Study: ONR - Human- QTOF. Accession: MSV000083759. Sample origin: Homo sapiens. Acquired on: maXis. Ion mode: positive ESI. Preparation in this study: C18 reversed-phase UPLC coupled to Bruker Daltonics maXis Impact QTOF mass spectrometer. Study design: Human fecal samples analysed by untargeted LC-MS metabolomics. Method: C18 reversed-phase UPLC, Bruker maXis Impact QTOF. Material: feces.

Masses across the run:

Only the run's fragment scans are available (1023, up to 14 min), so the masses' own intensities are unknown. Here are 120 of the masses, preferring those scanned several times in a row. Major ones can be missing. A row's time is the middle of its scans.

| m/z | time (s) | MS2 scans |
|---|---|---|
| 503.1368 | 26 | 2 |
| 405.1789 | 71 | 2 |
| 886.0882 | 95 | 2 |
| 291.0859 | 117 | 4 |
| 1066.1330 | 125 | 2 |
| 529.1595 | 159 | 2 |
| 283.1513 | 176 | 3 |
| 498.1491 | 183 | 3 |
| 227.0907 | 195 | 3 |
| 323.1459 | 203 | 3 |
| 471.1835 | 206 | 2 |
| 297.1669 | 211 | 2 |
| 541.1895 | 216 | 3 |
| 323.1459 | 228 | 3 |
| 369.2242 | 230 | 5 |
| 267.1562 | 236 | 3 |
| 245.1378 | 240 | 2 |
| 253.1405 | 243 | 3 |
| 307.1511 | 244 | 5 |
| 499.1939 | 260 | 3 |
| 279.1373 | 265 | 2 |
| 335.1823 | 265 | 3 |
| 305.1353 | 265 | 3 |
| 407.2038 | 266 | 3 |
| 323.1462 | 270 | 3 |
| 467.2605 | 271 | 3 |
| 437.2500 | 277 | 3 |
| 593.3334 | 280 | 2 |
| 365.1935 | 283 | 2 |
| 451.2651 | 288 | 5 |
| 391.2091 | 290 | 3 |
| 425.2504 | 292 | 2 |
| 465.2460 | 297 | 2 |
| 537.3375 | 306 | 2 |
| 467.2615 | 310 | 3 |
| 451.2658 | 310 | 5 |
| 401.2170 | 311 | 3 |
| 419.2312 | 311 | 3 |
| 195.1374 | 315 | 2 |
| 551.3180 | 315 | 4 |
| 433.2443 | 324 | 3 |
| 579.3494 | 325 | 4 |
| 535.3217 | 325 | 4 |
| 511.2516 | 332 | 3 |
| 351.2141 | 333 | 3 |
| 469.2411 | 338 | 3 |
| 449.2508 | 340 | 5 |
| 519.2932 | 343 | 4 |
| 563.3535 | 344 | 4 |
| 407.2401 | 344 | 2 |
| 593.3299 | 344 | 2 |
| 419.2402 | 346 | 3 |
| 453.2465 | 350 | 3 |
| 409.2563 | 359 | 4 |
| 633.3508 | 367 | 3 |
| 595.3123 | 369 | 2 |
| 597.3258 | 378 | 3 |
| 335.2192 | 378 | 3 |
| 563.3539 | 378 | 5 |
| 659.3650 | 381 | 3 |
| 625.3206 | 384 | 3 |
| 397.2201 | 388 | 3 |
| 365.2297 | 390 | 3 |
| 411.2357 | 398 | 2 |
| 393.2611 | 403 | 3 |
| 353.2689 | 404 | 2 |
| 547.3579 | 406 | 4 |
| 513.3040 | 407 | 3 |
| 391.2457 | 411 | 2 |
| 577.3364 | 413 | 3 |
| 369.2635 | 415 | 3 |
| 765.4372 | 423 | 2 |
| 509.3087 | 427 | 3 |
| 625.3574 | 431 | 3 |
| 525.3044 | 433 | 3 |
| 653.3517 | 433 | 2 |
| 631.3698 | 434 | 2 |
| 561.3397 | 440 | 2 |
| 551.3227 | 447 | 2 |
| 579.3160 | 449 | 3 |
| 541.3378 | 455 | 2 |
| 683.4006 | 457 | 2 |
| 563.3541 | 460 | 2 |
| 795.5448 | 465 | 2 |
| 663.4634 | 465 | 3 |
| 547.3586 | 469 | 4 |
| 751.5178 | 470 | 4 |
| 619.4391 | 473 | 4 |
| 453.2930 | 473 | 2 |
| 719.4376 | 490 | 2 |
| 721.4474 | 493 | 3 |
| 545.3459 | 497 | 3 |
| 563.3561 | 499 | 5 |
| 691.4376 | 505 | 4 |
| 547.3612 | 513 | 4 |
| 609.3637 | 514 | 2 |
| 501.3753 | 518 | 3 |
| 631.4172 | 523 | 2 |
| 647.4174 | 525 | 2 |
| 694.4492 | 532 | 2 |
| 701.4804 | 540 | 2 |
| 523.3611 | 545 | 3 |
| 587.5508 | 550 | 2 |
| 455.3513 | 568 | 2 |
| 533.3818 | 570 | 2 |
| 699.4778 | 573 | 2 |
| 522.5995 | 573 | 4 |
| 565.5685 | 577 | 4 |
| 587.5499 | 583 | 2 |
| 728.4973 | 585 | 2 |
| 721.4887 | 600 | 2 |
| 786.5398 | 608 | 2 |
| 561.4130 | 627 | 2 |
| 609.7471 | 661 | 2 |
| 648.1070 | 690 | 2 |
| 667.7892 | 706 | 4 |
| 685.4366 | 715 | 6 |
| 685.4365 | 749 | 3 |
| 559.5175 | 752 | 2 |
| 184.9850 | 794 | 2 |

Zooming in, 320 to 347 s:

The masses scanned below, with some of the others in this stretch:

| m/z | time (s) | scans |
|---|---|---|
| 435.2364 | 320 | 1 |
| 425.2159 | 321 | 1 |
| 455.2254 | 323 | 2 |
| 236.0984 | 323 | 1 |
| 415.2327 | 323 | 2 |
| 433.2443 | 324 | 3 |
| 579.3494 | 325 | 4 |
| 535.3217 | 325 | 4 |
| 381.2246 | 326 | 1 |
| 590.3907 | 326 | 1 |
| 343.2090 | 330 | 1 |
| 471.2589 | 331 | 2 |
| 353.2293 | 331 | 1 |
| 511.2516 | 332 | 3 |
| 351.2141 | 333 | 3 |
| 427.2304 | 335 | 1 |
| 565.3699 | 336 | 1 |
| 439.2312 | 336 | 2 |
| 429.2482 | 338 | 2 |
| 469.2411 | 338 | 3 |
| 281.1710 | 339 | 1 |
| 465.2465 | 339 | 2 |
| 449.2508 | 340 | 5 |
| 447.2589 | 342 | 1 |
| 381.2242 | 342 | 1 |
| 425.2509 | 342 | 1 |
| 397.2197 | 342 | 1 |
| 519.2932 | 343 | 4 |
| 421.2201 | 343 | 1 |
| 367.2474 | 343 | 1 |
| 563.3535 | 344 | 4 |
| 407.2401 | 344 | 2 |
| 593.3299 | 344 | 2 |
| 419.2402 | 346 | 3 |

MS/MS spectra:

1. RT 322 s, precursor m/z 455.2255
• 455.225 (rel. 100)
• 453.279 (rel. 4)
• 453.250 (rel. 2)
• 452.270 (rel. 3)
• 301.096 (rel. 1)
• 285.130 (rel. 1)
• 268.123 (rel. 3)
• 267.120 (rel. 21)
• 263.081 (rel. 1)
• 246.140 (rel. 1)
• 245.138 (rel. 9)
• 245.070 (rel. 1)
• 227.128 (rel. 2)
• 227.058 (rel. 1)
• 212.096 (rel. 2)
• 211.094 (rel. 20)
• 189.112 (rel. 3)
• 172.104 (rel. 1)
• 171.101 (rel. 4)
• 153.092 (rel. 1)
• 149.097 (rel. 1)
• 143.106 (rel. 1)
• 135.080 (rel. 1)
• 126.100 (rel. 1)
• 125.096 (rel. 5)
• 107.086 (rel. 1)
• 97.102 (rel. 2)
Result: Best ion formula, uncertain: C21H36NaO9+.
Fragment ions:
  125.096 C8H13O+
  171.101 C9H15O3+
  189.112 C9H17O4+
  211.094 C9H16NaO4+
  227.128 C12H19O4+
  245.138 C12H21O5+
  267.120 C12H20NaO5+
  285.130 C12H22NaO6+
  455.225 C21H36NaO9+ (precursor)

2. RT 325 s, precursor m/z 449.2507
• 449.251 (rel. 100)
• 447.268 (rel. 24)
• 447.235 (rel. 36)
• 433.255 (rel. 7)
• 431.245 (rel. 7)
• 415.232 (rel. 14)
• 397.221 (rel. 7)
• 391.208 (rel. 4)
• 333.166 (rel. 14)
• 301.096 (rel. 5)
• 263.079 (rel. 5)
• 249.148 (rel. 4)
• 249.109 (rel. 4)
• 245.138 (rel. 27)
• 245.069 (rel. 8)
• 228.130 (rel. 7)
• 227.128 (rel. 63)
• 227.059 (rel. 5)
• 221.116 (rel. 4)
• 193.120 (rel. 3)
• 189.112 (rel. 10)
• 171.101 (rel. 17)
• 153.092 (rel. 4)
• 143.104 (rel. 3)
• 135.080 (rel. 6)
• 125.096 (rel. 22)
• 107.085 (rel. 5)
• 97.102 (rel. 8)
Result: Fragments with one fitting formula: 135.080 C9H11O+, 125.096 C8H13O+, 107.085 C8H11+, 97.102 C7H13+. Formula: undetermined. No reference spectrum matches.

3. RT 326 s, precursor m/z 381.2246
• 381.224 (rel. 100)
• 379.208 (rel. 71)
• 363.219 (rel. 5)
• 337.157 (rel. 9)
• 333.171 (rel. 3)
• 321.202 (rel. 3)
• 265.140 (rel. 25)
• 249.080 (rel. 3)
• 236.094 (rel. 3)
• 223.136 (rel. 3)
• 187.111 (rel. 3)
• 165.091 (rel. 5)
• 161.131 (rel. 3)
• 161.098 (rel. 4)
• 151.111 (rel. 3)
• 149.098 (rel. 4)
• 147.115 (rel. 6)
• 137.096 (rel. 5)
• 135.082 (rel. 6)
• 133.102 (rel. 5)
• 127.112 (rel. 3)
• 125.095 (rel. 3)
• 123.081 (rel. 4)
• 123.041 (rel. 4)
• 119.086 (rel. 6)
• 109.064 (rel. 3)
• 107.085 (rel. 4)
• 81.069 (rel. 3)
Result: Best ion formula, uncertain: C19H34NaO6+.

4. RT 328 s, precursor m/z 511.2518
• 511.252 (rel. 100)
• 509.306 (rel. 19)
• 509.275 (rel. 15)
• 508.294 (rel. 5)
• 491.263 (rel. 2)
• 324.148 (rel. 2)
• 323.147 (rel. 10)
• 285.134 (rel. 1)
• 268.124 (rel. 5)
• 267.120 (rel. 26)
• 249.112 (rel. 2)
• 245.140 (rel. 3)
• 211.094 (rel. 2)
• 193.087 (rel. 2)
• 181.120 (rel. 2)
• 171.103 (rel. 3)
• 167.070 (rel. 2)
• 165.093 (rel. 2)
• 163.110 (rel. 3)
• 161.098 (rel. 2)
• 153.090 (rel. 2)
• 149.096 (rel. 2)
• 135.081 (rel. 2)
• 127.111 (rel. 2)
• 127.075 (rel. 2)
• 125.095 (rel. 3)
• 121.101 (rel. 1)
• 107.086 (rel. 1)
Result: Best ion formula, uncertain: C22H35N6O8+. This spectrum alone may not be enough to confirm it. (p = 0.68).
Fragment ions:
  107.086 C8H11+
  121.101 C9H13+
  125.095 C8H13O+
  127.075 C7H11O2+
  127.111 C8H15O+
  135.081 C9H11O+
  149.096 C10H13O+
  163.110 C9H13N3+•
  167.070 C9H11O3+
  171.103 C12H13N+•
  181.120 C7H13N6+
  211.094 C7H11N6O2+
  245.140 C13H17N4O+
  249.112 C14H17O4+
  267.120 C10H15N6O3+
  511.252 C22H35N6O8+ (precursor)

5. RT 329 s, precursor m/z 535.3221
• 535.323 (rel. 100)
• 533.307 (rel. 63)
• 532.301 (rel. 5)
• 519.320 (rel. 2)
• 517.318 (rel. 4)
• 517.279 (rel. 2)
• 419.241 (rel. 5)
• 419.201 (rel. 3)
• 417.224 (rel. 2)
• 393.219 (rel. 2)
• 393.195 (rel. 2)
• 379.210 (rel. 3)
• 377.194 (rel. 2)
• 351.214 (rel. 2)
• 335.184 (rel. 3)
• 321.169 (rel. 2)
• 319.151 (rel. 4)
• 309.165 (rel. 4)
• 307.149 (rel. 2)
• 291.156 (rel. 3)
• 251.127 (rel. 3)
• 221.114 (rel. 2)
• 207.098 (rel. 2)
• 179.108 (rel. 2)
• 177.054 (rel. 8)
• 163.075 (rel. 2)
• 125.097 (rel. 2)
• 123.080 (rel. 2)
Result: Tentative formulas, best first: C28H48NaO8+ 0.14. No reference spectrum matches.

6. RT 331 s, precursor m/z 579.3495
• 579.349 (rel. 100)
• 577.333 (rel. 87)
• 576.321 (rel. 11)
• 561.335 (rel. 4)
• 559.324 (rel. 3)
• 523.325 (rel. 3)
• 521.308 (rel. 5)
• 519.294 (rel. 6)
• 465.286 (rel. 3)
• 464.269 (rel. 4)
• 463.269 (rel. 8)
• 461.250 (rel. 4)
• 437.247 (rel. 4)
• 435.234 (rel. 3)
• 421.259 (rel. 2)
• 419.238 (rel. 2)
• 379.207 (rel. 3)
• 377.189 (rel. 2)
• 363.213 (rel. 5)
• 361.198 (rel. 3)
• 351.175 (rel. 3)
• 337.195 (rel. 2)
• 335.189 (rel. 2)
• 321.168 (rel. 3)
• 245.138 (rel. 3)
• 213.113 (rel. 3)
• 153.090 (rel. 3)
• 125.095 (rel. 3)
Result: Formula: undetermined. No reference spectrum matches.

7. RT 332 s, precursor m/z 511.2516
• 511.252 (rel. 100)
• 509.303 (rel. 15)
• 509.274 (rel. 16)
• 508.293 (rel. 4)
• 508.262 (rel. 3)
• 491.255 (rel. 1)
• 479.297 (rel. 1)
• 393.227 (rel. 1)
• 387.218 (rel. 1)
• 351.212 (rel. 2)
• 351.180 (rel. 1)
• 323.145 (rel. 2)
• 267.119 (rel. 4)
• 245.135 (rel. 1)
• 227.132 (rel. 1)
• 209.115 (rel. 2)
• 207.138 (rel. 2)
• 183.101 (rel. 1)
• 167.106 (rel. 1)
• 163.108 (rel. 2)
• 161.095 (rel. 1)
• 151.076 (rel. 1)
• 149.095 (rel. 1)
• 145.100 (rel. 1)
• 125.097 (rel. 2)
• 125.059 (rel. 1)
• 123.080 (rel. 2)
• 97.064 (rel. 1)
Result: Best ion formula, uncertain: C24H40NaO10+. This scan alone may not settle the call.

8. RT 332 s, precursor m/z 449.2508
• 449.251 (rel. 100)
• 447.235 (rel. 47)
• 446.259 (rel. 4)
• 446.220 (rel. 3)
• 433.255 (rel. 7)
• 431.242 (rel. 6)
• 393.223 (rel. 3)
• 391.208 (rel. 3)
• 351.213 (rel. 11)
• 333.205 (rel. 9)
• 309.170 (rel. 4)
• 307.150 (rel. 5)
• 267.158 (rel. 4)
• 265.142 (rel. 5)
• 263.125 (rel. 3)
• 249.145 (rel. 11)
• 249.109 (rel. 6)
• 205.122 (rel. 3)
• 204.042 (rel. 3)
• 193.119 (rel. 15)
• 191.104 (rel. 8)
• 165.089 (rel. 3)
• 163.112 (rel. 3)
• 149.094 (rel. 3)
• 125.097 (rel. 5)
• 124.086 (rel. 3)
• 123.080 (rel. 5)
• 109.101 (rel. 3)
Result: Best ion formula, uncertain: C23H38NaO7+. (p = 0.65).
Fragment ions:
  109.101 C8H13+
  123.080 C8H11O+
  125.097 C8H13O+
  149.094 C8H14NaO+
  163.112 C11H15O+
  165.089 C8H14NaO2+
  191.104 C10H16NaO2+
  193.119 C10H18NaO2+
  205.122 C13H17O2+
  249.109 C12H18NaO4+
  249.145 C13H22NaO3+
  263.125 C13H20NaO4+
  265.142 C15H21O4+
  267.158 C15H23O4+
  307.150 C15H24NaO5+
  309.170 C17H25O5+
  333.205 C20H29O4+
  351.213 C18H32NaO5+ (loss of C5H6O2)
  391.208 C20H32NaO6+ (loss of C3H6O)
  393.223 C20H34NaO6+ (loss of C3H4O)
  449.251 C23H38NaO7+ (precursor)

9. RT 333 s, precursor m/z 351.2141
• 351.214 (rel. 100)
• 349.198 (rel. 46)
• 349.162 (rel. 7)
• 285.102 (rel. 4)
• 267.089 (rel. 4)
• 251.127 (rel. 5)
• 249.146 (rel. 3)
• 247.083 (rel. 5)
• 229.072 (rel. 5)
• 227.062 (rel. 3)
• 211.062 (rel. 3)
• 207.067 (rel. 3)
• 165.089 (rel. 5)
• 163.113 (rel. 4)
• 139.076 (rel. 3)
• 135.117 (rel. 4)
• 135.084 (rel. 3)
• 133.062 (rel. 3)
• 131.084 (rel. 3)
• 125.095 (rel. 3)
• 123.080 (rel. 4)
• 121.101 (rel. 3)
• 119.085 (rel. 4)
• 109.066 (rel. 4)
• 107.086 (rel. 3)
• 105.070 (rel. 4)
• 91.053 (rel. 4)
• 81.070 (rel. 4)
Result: Best ion formula, uncertain: C18H32NaO5+.

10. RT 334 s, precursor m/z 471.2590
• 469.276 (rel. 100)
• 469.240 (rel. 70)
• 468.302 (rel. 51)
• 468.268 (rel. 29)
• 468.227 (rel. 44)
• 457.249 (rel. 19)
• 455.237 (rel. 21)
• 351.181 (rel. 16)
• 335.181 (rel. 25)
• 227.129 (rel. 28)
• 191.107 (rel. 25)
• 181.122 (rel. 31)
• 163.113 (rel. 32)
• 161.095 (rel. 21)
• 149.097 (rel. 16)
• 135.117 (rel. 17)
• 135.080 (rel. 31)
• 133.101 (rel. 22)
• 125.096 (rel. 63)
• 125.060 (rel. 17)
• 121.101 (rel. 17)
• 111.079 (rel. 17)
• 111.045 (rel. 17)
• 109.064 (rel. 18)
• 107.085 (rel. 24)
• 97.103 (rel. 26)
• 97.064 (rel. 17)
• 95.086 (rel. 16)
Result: Fragments with one fitting formula: 135.117 C10H15+, 133.101 C10H13+, 125.096 C8H13O+, 125.060 C7H9O2+, 121.101 C9H13+, 107.085 C8H11+, 95.086 C7H11+. Formula: undetermined. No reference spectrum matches.

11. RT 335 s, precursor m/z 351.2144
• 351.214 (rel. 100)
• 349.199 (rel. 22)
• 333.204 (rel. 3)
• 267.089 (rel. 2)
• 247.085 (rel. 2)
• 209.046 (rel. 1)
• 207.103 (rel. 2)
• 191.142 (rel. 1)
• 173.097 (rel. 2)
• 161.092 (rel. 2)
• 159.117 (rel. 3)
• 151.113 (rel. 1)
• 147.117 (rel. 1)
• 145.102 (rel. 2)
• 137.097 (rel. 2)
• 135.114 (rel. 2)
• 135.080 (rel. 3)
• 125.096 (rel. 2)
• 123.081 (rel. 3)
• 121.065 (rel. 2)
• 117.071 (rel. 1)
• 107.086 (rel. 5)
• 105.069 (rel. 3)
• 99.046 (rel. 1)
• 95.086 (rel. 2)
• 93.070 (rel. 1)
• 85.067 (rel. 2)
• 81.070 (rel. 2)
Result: Best ion formula, uncertain: C18H32NaO5+. (p = 0.59).
Fragment ions:
  81.070 C6H9+
  93.070 C7H9+
  95.086 C7H11+
  105.069 C8H9+
  107.086 C8H11+
  121.065 C8H9O+
  123.081 C8H11O+
  125.096 C8H13O+
  135.080 C9H11O+
  145.102 C11H13+
  147.117 C11H15+
  159.117 C12H15+
  191.142 C13H19O+
  333.204 C18H30NaO4+ (loss of H2O)
  351.214 C18H32NaO5+ (precursor)

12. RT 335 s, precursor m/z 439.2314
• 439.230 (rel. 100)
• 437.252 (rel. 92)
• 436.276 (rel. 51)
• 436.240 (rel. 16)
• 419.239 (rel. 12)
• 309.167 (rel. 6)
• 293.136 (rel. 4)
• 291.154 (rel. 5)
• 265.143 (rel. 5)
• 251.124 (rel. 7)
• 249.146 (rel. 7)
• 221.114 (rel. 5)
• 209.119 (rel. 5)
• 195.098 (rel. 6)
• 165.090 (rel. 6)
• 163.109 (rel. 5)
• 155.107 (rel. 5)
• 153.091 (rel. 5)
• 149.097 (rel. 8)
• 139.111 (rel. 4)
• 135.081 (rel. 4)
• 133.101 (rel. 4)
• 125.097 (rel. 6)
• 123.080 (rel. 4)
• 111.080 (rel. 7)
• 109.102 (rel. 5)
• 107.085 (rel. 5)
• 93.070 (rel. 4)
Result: Fragments with one fitting formula: 153.091 C9H13O2+, 149.097 C10H13O+, 107.085 C8H11+. Formula: undetermined. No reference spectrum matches.

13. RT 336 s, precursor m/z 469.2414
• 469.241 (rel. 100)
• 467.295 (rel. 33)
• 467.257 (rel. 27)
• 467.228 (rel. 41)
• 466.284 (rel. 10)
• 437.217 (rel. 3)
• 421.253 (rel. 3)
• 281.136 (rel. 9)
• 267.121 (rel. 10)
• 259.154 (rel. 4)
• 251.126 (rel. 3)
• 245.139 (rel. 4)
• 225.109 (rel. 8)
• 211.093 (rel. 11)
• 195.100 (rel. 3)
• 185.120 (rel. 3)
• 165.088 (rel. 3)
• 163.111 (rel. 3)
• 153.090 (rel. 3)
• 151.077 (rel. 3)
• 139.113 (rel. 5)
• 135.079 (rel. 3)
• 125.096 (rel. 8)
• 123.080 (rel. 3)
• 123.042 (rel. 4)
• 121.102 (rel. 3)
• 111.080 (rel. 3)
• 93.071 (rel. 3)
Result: Composition C22H38NaO9+; not identified further.

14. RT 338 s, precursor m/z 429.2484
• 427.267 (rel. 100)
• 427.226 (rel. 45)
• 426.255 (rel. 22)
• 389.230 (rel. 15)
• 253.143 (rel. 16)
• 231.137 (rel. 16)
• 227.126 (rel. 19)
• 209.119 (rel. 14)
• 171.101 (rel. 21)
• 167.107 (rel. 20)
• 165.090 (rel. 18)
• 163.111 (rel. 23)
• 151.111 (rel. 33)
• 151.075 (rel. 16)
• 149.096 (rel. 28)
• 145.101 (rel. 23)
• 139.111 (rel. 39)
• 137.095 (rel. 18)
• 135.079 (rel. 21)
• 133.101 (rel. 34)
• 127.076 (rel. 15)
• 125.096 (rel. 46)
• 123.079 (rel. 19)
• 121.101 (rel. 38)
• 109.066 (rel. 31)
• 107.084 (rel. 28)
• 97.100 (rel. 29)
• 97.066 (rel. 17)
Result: Best ion formula, uncertain: C22H37O8+. (p = 0.61).
Fragment ions:
  121.101 C9H13+
  123.079 C8H11O+
  125.096 C8H13O+
  127.076 C7H11O2+
  133.101 C10H13+
  137.095 C9H13O+
  139.111 C9H15O+
  145.101 C11H13+
  149.096 C10H13O+
  151.075 C9H11O2+
  151.111 C10H15O+
  163.111 C11H15O+
  165.090 C10H13O2+
  167.107 C10H15O2+
  171.101 C9H15O3+
  231.137 C15H19O2+
  253.143 C14H21O4+

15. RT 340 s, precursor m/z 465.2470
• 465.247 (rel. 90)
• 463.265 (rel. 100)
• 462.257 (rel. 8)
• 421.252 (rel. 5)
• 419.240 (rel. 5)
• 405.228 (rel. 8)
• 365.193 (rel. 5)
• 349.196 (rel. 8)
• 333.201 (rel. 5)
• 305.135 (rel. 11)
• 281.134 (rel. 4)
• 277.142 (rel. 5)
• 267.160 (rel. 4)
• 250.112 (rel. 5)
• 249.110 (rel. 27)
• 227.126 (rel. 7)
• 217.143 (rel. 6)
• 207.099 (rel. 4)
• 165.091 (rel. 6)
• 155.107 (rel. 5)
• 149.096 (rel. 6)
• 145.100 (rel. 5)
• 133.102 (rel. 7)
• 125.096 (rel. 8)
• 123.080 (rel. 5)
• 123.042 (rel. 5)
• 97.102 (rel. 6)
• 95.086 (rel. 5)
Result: Fragments with one fitting formula: 165.091 C10H13O2+, 149.096 C10H13O+, 125.096 C8H13O+, 123.080 C8H11O+, 95.086 C7H11+. Formula: undetermined. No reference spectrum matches.

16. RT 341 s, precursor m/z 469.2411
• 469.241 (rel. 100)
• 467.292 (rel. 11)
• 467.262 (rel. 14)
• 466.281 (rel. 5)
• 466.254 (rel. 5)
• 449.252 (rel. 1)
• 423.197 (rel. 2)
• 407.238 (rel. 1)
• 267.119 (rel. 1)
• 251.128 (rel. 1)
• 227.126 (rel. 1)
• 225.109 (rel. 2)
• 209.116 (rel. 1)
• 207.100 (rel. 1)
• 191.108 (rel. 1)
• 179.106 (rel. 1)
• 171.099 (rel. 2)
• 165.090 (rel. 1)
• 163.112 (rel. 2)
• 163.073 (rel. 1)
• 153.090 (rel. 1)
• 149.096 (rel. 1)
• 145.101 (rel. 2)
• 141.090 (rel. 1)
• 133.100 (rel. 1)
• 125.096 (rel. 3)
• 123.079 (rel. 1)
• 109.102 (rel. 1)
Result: Composition C22H38NaO9+; not identified further. This scan alone may not settle the call.

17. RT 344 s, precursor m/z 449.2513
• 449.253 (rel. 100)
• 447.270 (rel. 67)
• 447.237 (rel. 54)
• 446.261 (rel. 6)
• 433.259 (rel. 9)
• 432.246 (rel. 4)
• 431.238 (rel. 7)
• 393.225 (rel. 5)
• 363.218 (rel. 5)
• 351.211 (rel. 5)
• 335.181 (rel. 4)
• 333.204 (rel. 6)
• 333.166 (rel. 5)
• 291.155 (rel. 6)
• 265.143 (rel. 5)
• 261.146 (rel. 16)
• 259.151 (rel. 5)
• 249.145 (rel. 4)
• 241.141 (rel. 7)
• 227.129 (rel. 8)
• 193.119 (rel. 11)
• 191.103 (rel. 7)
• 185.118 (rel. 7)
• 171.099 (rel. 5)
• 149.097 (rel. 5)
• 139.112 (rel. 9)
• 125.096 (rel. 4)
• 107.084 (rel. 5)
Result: Fragments with one fitting formula: 139.112 C9H15O+, 125.096 C8H13O+. Formula: undetermined. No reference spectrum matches.

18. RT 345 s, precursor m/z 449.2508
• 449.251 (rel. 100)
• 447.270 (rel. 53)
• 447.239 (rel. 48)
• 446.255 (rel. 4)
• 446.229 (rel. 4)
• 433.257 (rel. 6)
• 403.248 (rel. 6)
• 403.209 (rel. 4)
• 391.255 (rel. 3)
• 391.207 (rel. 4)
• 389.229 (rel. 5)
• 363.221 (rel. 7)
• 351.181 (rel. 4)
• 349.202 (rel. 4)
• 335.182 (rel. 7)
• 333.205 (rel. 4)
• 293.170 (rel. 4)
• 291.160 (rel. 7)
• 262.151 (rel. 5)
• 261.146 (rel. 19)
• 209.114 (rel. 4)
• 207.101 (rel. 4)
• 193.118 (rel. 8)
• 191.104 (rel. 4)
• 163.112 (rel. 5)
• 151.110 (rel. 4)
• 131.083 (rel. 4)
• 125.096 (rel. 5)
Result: Fragments with one fitting formula: 163.112 C11H15O+, 125.096 C8H13O+. Formula: undetermined. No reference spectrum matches.

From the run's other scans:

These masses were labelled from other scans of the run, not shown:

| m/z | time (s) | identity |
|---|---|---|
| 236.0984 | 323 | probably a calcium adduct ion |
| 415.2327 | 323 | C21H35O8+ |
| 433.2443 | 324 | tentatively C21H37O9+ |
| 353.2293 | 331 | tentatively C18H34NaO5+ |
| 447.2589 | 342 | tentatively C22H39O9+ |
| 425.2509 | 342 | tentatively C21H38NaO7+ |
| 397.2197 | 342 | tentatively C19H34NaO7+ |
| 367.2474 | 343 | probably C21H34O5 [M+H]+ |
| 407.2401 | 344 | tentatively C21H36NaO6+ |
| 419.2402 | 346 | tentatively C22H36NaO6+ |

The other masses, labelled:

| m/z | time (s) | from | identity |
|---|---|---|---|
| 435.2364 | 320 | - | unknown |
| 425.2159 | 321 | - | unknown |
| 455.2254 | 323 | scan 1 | tentatively C21H36NaO9+ |
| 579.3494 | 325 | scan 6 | unknown |
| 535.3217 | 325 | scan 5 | unknown |
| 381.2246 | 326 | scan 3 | tentatively C19H34NaO6+ |
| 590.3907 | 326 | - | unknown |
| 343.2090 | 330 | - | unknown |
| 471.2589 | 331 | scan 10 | unknown |
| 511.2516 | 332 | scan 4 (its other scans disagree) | tentatively C22H35N6O8+ |
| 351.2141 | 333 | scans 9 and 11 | tentatively C18H32NaO5+ |
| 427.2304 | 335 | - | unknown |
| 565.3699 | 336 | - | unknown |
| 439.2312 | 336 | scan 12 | unknown |
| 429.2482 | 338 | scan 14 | tentatively C22H37O8+ |
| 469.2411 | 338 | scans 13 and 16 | probably C22H38NaO9+ |
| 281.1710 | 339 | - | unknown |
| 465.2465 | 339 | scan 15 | unknown |
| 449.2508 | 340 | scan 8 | tentatively C23H38NaO7+ |
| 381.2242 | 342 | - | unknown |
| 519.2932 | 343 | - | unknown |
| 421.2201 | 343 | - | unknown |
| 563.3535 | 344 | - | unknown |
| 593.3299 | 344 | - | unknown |